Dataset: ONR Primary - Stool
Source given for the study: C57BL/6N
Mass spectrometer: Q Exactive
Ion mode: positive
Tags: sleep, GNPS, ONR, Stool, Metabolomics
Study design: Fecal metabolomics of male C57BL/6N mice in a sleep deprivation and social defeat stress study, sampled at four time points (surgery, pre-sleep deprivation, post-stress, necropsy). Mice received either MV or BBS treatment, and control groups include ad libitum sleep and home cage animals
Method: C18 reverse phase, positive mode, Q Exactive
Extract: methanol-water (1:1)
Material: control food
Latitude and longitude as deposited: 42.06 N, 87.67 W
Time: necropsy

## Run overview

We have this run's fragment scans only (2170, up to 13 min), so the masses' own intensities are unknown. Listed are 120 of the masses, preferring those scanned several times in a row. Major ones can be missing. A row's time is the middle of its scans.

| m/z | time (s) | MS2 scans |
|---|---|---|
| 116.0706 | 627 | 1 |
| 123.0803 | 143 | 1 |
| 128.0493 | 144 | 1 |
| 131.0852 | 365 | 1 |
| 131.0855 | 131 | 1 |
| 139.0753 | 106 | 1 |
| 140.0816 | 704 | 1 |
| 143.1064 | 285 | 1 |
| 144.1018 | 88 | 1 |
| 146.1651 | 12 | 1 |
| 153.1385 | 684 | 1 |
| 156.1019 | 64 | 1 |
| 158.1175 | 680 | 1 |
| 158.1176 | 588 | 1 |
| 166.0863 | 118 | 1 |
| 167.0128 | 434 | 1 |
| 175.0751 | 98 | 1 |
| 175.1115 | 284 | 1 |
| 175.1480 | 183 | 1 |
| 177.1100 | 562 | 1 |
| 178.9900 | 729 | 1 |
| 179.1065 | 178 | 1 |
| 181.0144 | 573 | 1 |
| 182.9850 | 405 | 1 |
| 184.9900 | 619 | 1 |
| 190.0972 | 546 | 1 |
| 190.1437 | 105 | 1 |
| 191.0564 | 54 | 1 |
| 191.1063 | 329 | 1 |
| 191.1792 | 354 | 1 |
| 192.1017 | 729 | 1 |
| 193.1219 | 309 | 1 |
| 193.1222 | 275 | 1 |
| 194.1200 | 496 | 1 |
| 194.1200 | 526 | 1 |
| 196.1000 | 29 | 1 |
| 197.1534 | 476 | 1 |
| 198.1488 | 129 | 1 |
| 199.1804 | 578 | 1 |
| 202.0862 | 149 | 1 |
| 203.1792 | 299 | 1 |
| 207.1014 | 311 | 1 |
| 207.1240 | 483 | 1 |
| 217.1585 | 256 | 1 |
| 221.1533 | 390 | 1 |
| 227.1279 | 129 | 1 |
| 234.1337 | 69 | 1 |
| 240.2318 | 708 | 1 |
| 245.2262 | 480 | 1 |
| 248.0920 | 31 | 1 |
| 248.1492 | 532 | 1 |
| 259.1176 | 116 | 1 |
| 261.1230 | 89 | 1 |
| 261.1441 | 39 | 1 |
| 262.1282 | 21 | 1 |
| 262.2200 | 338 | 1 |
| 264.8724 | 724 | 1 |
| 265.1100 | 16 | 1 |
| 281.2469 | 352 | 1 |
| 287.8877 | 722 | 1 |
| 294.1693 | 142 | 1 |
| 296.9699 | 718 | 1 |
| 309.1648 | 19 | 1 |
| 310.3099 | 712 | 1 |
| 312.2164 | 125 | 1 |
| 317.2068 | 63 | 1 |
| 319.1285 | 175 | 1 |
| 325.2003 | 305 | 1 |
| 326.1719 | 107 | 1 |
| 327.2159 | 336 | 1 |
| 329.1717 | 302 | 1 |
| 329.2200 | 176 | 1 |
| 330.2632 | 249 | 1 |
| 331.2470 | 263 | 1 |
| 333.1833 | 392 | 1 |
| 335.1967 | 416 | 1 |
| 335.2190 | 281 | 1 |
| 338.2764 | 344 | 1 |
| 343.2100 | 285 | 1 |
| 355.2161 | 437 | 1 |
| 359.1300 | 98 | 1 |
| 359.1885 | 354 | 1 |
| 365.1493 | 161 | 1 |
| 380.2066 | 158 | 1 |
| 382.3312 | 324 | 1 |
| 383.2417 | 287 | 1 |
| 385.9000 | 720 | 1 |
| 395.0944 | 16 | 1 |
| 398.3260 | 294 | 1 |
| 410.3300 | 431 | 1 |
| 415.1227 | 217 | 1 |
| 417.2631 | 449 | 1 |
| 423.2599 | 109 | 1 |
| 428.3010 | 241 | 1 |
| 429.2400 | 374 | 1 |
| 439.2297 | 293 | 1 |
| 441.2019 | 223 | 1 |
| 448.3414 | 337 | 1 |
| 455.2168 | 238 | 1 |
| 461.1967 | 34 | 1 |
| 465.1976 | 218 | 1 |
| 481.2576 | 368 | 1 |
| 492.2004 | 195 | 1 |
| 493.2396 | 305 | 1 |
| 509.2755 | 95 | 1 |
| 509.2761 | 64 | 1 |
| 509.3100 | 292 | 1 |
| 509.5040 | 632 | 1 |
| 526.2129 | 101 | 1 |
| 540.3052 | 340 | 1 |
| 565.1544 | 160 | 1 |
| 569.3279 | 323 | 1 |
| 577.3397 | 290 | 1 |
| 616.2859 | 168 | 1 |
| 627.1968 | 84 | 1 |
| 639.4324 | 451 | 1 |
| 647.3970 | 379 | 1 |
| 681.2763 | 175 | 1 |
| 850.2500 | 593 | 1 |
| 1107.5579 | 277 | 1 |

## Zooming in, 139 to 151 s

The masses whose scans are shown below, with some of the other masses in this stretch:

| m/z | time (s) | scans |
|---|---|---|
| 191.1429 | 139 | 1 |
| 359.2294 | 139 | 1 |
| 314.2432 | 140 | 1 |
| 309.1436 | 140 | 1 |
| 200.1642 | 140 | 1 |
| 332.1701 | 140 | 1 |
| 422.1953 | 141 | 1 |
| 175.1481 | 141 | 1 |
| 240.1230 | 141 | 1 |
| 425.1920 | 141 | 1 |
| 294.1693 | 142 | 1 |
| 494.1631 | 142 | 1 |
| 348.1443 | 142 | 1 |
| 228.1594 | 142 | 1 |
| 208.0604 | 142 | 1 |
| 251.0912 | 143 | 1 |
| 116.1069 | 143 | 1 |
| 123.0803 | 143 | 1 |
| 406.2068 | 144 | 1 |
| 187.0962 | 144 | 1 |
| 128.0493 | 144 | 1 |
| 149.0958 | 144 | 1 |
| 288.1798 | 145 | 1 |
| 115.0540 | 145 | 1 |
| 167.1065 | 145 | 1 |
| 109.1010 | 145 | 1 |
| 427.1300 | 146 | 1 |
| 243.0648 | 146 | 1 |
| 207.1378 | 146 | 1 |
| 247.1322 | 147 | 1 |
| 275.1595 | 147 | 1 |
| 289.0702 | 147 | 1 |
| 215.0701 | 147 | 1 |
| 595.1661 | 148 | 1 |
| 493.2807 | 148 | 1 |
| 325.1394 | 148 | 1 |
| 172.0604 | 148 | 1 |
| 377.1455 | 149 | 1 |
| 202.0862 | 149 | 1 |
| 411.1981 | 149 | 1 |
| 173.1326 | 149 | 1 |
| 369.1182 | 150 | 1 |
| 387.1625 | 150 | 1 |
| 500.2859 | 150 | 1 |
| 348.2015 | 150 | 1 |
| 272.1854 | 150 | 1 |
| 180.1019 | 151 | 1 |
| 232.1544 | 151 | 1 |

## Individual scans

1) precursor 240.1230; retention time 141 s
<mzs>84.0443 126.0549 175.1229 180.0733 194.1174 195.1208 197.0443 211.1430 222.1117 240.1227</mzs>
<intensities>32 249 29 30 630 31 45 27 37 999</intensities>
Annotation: C12H18NO4+; most likely C12H17NO4 as [M+H]+. No structure assigned.
Annotated peaks:
  84.0443 C4H6NO+
  126.0549 C6H8NO2+
  194.1174 C11H16NO2+ loss of CH2O2
  222.1117 C12H16NO3+ loss of H2O
  240.1227 C12H18NO4+ precursor

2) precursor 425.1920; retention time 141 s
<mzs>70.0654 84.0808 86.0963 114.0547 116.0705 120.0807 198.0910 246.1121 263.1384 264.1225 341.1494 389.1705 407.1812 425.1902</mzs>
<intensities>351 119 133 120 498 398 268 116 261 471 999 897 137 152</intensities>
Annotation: C20H29N2O8+; most likely C20H28N2O8 as [M+H]+. No structure assigned.
Ranked candidates for C20H28N2O8 [M+H]+:
  O=C(CNC(Cc1ccccc1)C(=O)N1CCCC1C(=O)O)C(O)C(O)C(O)CO (in silico): 13%
  O=C(O)C1CCCN1C(=O)C(Cc1ccccc1)NCC1(O)OC(CO)C(O)C1O (in silico): 4%
  other: 83%
Annotated peaks:
  70.0654 C4H8N+
  84.0808 C5H10N+
  86.0963 C5H12N+
  114.0547 C5H8NO2+
  116.0705 C5H10NO2+
  120.0807 C8H10N+
  198.0910 C13H12NO+
  246.1121 C14H16NO3+
  263.1384 C14H19N2O3+
  264.1225 C14H18NO4+
  341.1494 C19H21N2O4+
  389.1705 C20H25N2O6+ loss of 2 H2O
  407.1812 C20H27N2O7+ loss of H2O
  425.1902 C20H29N2O8+ precursor

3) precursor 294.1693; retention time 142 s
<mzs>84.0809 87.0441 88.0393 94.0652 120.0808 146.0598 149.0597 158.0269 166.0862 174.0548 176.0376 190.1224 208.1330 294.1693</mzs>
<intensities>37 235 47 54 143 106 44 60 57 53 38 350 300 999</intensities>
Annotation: Tentative composition C16H24NO4+.
Annotated peaks:
  84.0809 C5H10N+
  87.0441 C4H7O2+
  88.0393 C3H6NO2+
  94.0652 C6H8N+
  120.0808 C8H10N+
  146.0598 C9H8NO+
  149.0597 C9H9O2+
  166.0862 C9H12NO2+
  190.1224 C12H16NO+
  208.1330 C12H18NO2+ loss of C4H6O2
  294.1693 C16H24NO4+ precursor

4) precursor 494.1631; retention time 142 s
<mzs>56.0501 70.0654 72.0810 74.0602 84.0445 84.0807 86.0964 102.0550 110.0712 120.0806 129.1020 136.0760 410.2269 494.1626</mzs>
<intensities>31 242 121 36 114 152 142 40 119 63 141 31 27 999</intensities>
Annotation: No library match. No confident formula. Small ions: 136.0760 C8H10NO+, 129.1020 C6H13N2O+, 120.0806 C8H10N+, 110.0712 C5H8N3+, 102.0550 C4H8NO2+, 86.0964 C5H12N+, 84.0807 C5H10N+, 84.0445 C4H6NO+, 74.0602 C3H8NO+, 72.0810 C4H10N+, 70.0654 C4H8N+, 56.0501 C3H6N+. Possible markers: 120.0806 (phenylalanine immonium), 110.0712 (histidine immonium), 86.0964 (leucine or isoleucine immonium).

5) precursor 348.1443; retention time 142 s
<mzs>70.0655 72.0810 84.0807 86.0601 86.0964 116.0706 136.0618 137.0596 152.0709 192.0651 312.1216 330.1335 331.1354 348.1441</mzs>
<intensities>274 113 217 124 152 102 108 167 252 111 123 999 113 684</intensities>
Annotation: C18H22NO6+; most likely C18H21NO6 as [M+H]+. No structure assigned.
Annotated peaks:
  70.0655 C4H8N+
  72.0810 C4H10N+
  84.0807 C5H10N+
  86.0601 C4H8NO+
  86.0964 C5H12N+
  116.0706 C5H10NO2+
  137.0596 C8H9O2+
  152.0709 C8H10NO2+
  192.0651 C10H10NO3+
  330.1335 C18H20NO5+ loss of H2O
  348.1441 C18H22NO6+ precursor

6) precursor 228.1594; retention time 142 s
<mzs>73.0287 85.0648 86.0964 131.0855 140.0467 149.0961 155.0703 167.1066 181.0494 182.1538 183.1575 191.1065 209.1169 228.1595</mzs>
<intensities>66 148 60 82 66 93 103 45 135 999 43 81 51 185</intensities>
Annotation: C12H22NO3+; most likely C12H21NO3 as [M+H]+. No structure assigned.
Annotated peaks:
  73.0287 C3H5O2+
  85.0648 C5H9O+
  86.0964 C5H12N+
  131.0855 C10H11+
  149.0961 C10H13O+
  155.0703 C8H11O3+ loss of C4H11N
  167.1066 C10H15O2+ loss of C2H7NO
  182.1538 C11H20NO+ loss of CH2O2
  228.1595 C12H22NO3+ precursor

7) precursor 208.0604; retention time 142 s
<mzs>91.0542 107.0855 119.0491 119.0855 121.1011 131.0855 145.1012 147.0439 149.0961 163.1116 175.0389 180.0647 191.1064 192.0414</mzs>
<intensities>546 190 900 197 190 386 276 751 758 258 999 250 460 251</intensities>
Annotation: Tentative composition C10H10NO4+.

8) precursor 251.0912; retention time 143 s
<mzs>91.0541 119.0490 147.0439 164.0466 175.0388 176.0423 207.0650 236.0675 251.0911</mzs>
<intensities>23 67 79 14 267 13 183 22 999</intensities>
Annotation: The ion is C13H15O5+.
Annotated peaks:
  91.0541 C7H7+
  119.0490 C8H7O+
  147.0439 C9H7O2+
  175.0388 C10H7O3+ loss of C3H8O2
  207.0650 C11H11O4+ loss of C2H4O
  251.0911 C13H15O5+ precursor

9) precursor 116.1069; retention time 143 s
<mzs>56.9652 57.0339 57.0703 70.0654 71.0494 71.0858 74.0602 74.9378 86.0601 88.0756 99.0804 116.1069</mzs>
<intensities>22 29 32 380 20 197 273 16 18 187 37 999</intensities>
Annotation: The ion is C6H14NO+.
Annotated peaks:
  57.0339 C3H5O+ loss of C3H9N
  57.0703 C4H9+ loss of C2H5NO
  70.0654 C4H8N+ loss of C2H6O
  71.0494 C4H7O+ loss of C2H7N
  71.0858 C5H11+ loss of CH3NO
  74.0602 C3H8NO+ loss of C3H6
  86.0601 C4H8NO+ loss of C2H6
  88.0756 C4H10NO+ loss of C2H4
  99.0804 C6H11O+ loss of NH3
  116.1069 C6H14NO+ precursor

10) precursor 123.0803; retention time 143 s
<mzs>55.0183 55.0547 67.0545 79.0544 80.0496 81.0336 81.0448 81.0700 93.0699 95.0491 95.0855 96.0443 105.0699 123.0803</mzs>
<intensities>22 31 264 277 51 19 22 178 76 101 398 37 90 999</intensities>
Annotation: The ion is C8H11O+.
Annotated peaks:
  55.0183 C3H3O+ loss of C5H8
  55.0547 C4H7+ loss of C4H4O
  67.0545 C5H7+ loss of C3H4O
  79.0544 C6H7+ loss of C2H4O
  81.0336 C5H5O+ loss of C3H6
  81.0700 C6H9+ loss of C2H2O
  93.0699 C7H9+ loss of CH2O
  95.0491 C6H7O+ loss of C2H4
  95.0855 C7H11+ loss of CO
  105.0699 C8H9+ loss of H2O
  123.0803 C8H11O+ precursor

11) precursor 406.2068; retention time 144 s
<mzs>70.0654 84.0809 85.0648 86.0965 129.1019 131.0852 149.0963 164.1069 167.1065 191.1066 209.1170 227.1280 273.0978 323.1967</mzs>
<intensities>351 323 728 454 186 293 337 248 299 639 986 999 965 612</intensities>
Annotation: The ion is C18H32NO9+. Class: Fatty Acyls.
Annotated peaks:
  85.0648 C5H9O+
  131.0852 C10H11+
  149.0963 C10H13O+
  164.1069 C10H14NO+
  167.1065 C10H15O2+
  191.1066 C12H15O2+
  209.1170 C12H17O3+
  227.1280 C12H19O4+

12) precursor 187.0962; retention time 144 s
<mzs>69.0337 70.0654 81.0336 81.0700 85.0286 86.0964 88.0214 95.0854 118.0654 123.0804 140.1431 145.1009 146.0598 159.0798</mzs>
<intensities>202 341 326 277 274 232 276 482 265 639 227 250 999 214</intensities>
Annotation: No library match. No confident formula. Mass differences fit CH2O2 + H2O to 123.0804. Small ions: 123.0804 C8H11O+, 118.0654 C8H8N+, 95.0854 C7H11+, 85.0286 C4H5O2+, 81.0700 C6H9+, 81.0336 C5H5O+, 70.0654 C4H8N+, 69.0337 C4H5O+. Possible markers: 70.0654 (proline immonium).

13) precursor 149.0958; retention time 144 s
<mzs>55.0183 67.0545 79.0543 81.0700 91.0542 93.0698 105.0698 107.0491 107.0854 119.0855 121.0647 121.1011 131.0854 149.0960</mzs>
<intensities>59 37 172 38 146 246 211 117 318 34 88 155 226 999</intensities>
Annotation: The ion is C10H13O+.
Annotated peaks:
  55.0183 C3H3O+ loss of C7H10
  67.0545 C5H7+ loss of C5H6O
  79.0543 C6H7+ loss of C4H6O
  81.0700 C6H9+ loss of C4H4O
  91.0542 C7H7+ loss of C3H6O
  93.0698 C7H9+ loss of C3H4O
  105.0698 C8H9+ loss of C2H4O
  107.0491 C7H7O+ loss of C3H6
  107.0854 C8H11+ loss of C2H2O
  119.0855 C9H11+ loss of CH2O
  121.0647 C8H9O+ loss of C2H4
  121.1011 C9H13+ loss of CO
  131.0854 C10H11+ loss of H2O
  149.0960 C10H13O+ precursor

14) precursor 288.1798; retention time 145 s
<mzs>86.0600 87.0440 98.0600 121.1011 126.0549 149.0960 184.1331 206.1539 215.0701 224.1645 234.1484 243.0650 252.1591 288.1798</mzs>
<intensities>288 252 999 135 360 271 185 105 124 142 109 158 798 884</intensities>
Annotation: C14H26NO5+; most likely C14H25NO5 as [M+H]+. No structure assigned.
Annotated peaks:
  86.0600 C4H8NO+
  87.0440 C4H7O2+
  98.0600 C5H8NO+
  121.1011 C9H13+
  126.0549 C6H8NO2+
  149.0960 C10H13O+
  184.1331 C10H18NO2+
  206.1539 C13H20NO+
  224.1645 C13H22NO2+ loss of CH2O2 + H2O
  234.1484 C14H20NO2+ loss of 3 H2O
  252.1591 C14H22NO3+ loss of 2 H2O
  288.1798 C14H26NO5+ precursor

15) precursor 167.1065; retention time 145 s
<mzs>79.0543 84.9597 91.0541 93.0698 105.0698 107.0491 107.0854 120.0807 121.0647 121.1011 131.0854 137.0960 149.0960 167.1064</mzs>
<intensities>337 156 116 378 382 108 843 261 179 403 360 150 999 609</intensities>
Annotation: Level 4: C10H15O2+.
Annotated peaks:
  79.0543 C6H7+ loss of C4H8O2
  91.0541 C7H7+ loss of C3H8O2
  93.0698 C7H9+ loss of C3H6O2
  105.0698 C8H9+ loss of C2H6O2
  107.0491 C7H7O+ loss of C3H8O
  107.0854 C8H11+ loss of C2H4O2
  121.0647 C8H9O+ loss of C2H6O
  121.1011 C9H13+ loss of CH2O2
  131.0854 C10H11+ loss of 2 H2O
  137.0960 C9H13O+ loss of CH2O
  149.0960 C10H13O+ loss of H2O
  167.1064 C10H15O2+ precursor

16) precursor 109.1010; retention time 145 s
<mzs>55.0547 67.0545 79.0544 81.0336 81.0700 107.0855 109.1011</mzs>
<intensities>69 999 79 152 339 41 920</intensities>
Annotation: The ion is C8H13+.
Annotated peaks:
  55.0547 C4H7+ loss of C4H6
  67.0545 C5H7+ loss of C3H6
  79.0544 C6H7+ loss of C2H6
  81.0700 C6H9+ loss of C2H4
  109.1011 C8H13+ precursor

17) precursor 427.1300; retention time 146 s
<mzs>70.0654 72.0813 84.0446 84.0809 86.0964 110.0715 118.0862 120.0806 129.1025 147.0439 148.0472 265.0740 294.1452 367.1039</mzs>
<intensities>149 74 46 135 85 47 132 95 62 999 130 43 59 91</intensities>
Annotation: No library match. No confident formula. Small ions: 129.1025 C6H13N2O+, 120.0806 C8H10N+, 118.0862 C5H12NO2+, 86.0964 C5H12N+, 84.0809 C5H10N+, 72.0813 C4H10N+, 70.0654 C4H8N+.

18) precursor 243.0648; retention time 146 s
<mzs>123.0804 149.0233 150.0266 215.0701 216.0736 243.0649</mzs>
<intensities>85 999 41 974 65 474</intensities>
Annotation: The ion is C14H11O4+.
Annotated peaks:
  149.0233 C8H5O3+ loss of C6H6O
  215.0701 C13H11O3+ loss of CO
  243.0649 C14H11O4+ precursor

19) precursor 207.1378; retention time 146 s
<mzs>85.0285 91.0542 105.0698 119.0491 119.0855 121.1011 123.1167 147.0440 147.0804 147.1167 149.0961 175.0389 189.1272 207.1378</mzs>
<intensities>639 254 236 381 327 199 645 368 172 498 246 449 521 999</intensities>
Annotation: The ion is C13H19O2+.
Annotated peaks:
  85.0285 C4H5O2+
  91.0542 C7H7+
  105.0698 C8H9+
  119.0491 C8H7O+ loss of C5H12O
  119.0855 C9H11+ loss of C4H8O2
  121.1011 C9H13+ loss of C4H6O2
  123.1167 C9H15+ loss of C4H4O2
  147.0804 C10H11O+ loss of C3H8O
  147.1167 C11H15+ loss of C2H4O2
  149.0961 C10H13O+ loss of C3H6O
  189.1272 C13H17O+ loss of H2O
  207.1378 C13H19O2+ precursor

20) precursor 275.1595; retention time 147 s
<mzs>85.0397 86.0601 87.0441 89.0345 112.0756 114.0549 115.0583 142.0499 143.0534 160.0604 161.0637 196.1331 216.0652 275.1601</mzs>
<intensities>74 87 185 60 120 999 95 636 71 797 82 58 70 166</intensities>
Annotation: The ion is C12H23N2O5+. This scan alone may not settle the call.
Annotated peaks:
  85.0397 C3H5N2O+
  86.0601 C4H8NO+
  87.0441 C4H7O2+
  89.0345 C2H5N2O2+
  112.0756 C6H10NO+
  114.0549 C5H8NO2+
  142.0499 C6H8NO3+
  160.0604 C6H10NO4+
  196.1331 C11H18NO2+ loss of CH5NO3
  275.1601 C12H23N2O5+ precursor

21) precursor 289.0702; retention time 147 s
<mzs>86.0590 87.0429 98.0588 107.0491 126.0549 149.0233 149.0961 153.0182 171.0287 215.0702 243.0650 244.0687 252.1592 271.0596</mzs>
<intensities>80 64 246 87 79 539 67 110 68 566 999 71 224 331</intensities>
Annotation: C15H13O6+; most likely C15H12O6 as [M+H]+. No structure assigned.
Ranked candidates for C15H12O6 [M+H]+:
  Dihydrokaempferol, O=C1c2c(O)cc(O)cc2OC(c2ccc(O)cc2)C1O: 18%
  Maesopsin, O=C1c2c(O)cc(O)cc2OC1(O)Cc1ccc(O)cc1: 6%
  3,3,5,7-tetrahydroxy-2-phenyl-2H-chromen-4-one, O=C1c2c(O)cc(O)cc2OC(c2ccccc2)C1(O)O: 5%
  other: 71%
Annotated peaks:
  107.0491 C7H7O+
  149.0233 C8H5O3+
  153.0182 C7H5O4+
  171.0287 C7H7O5+
  215.0702 C13H11O3+ loss of C2H2O3
  243.0650 C14H11O4+ loss of CH2O2
  271.0596 C15H11O5+ loss of H2O

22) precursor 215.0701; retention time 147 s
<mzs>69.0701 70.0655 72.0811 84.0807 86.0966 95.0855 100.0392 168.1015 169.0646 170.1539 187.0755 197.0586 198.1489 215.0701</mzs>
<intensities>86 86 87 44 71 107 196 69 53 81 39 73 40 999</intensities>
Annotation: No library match. No confident formula. Mass differences fit H2O to 197.0586, CO to 187.0755, CH2O2 to 169.0646. Small ions: 86.0966 C5H12N+, 84.0807 C5H10N+, 72.0811 C4H10N+, 70.0655 C4H8N+. Possible markers: 86.0966 (leucine or isoleucine immonium), 84.0807 (lysine or pipecolate immonium), 70.0655 (proline immonium).

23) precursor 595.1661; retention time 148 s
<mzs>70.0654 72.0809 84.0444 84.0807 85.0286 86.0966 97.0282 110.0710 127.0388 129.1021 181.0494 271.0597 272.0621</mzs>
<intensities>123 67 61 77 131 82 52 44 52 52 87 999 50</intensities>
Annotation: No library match. No confident formula. Mass differences fit C12H20O10 to 271.0597. Small ions: 129.1021 C6H13N2O+, 127.0388 C6H7O3+, 97.0282 C5H5O2+, 86.0966 C5H12N+, 85.0286 C4H5O2+, 84.0807 C5H10N+, 84.0444 C4H6NO+, 72.0809 C4H10N+, 70.0654 C4H8N+.

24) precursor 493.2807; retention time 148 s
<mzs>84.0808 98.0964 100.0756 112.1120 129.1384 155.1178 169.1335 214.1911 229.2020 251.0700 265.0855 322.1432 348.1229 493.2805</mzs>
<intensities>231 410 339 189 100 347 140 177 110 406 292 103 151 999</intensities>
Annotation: C28H37N4O4+; most likely C28H36N4O4 as [M+H]+. No structure assigned.
Ranked candidates for C28H36N4O4 [M+H]+:
  O=C1C2c3cc(ccc3OC2c2ccc(O)cc2)C2CC(O)=NCCCN1CCCCNCCCN2: 28%
  O=C1CC2NCCCNCCCCN(CCCN1)C(=O)C=Cc1ccc(O)c(c1)Oc1ccc2cc1: 17%
  O=C1CC2NCCCCNCCCN(CCCN1)C(=O)C1c3cc2ccc3OC1c1ccc(O)cc1: 5%
  O=C1CC2NCCCNCCCCN(CCCN1)C(=O)C1c3c(cccc32)OC1c1ccc(O)cc1: 4%
  other: 46%
Annotated peaks:
  84.0808 C5H10N+
  98.0964 C6H12N+
  100.0756 C5H10NO+
  112.1120 C7H14N+
  129.1384 C7H17N2+
  155.1178 C8H15N2O+
  169.1335 C9H17N2O+
  214.1911 C11H24N3O+
  229.2020 C11H25N4O+
  251.0700 C16H11O3+
  265.0855 C17H13O3+
  322.1432 C20H20NO3+
  348.1229 C21H18NO4+
  493.2805 C28H37N4O4+ precursor

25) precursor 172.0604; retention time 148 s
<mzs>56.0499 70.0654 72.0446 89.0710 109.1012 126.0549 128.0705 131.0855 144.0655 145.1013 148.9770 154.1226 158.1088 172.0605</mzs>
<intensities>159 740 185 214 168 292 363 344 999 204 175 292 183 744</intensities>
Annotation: The ion is C7H10NO4+.
Annotated peaks:
  56.0499 C3H6N+
  70.0654 C4H8N+
  72.0446 C3H6NO+
  126.0549 C6H8NO2+ loss of CH2O2
  128.0705 C6H10NO2+ loss of CO2
  144.0655 C6H10NO3+ loss of CO
  172.0605 C7H10NO4+ precursor

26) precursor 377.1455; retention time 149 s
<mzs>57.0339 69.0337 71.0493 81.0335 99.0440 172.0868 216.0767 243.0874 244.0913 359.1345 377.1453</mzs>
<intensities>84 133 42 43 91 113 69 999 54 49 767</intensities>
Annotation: [M+H]+, C17H20N4O6, Cc1cc2nc3c(O)nc(=O)nc-3n(CC(O)C(O)C(O)CO)c2cc1C, Riboflavin [level 2].
Annotated peaks:
  57.0339 C3H5O+
  69.0337 C4H5O+
  71.0493 C4H7O+
  81.0335 C5H5O+
  99.0440 C5H7O2+
  172.0868 C10H10N3+
  216.0767 C11H10N3O2+
  243.0874 C12H11N4O2+ (piece *n1c2nc(=O)nc(O)c-2nc2cc(C)c(C)cc21)
  359.1345 C17H19N4O5+ loss of H2O
  377.1453 C17H21N4O6+ precursor

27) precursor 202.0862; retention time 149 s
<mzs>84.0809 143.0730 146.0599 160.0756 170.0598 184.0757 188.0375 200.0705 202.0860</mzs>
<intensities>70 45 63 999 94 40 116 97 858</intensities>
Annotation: The ion is C12H12NO2+.
Annotated peaks:
  146.0599 C9H8NO+ loss of C3H4O
  160.0756 C10H10NO+ loss of C2H2O
  170.0598 C11H8NO+ loss of CH4O
  184.0757 C12H10NO+ loss of H2O
  202.0860 C12H12NO2+ precursor

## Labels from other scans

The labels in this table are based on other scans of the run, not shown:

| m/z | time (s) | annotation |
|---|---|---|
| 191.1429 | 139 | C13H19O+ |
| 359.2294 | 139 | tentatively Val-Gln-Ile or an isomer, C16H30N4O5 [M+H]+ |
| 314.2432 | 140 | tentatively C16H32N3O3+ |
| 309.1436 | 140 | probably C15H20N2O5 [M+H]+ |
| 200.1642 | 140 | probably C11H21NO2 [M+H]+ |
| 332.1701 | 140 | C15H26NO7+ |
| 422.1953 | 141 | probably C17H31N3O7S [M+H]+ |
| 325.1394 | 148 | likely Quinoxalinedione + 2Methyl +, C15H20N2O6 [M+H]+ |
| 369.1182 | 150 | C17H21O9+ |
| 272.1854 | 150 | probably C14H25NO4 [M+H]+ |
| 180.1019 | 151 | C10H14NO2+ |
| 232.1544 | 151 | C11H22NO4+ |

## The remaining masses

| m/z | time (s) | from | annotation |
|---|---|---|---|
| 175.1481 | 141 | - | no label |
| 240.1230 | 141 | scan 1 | probably C12H17NO4 [M+H]+ |
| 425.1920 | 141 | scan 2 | probably C20H28N2O8 [M+H]+ |
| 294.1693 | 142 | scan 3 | tentatively C16H24NO4+ |
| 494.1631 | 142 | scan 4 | no label |
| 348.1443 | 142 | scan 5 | probably C18H21NO6 [M+H]+ |
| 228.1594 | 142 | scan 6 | probably C12H21NO3 [M+H]+ |
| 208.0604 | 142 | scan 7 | tentatively C10H10NO4+ |
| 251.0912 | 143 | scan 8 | C13H15O5+ |
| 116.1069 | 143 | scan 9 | C6H14NO+ |
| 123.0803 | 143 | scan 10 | C8H11O+ |
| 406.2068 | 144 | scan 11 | C18H32NO9+ |
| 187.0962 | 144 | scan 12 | no label |
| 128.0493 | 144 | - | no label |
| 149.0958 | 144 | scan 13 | C10H13O+ |
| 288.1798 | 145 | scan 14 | probably C14H25NO5 [M+H]+ |
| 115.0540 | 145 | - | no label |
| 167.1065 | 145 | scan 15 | C10H15O2+ |
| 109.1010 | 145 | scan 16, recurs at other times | C8H13+ (perhaps background, or a peak's tail) |
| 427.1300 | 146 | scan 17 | no label |
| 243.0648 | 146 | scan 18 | C14H11O4+ |
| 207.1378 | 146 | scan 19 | C13H19O2+ |
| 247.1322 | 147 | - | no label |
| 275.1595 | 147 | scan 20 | probably C12H23N2O5+ |
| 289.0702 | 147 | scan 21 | probably C15H12O6 [M+H]+ |
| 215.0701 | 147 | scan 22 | no label |
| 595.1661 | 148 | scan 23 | no label |
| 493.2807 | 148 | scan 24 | probably C28H36N4O4 [M+H]+ |
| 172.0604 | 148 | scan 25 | C7H10NO4+ |
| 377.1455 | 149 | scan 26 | putatively Riboflavin, C17H20N4O6 [M+H]+ |
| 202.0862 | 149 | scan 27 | C12H12NO2+ |
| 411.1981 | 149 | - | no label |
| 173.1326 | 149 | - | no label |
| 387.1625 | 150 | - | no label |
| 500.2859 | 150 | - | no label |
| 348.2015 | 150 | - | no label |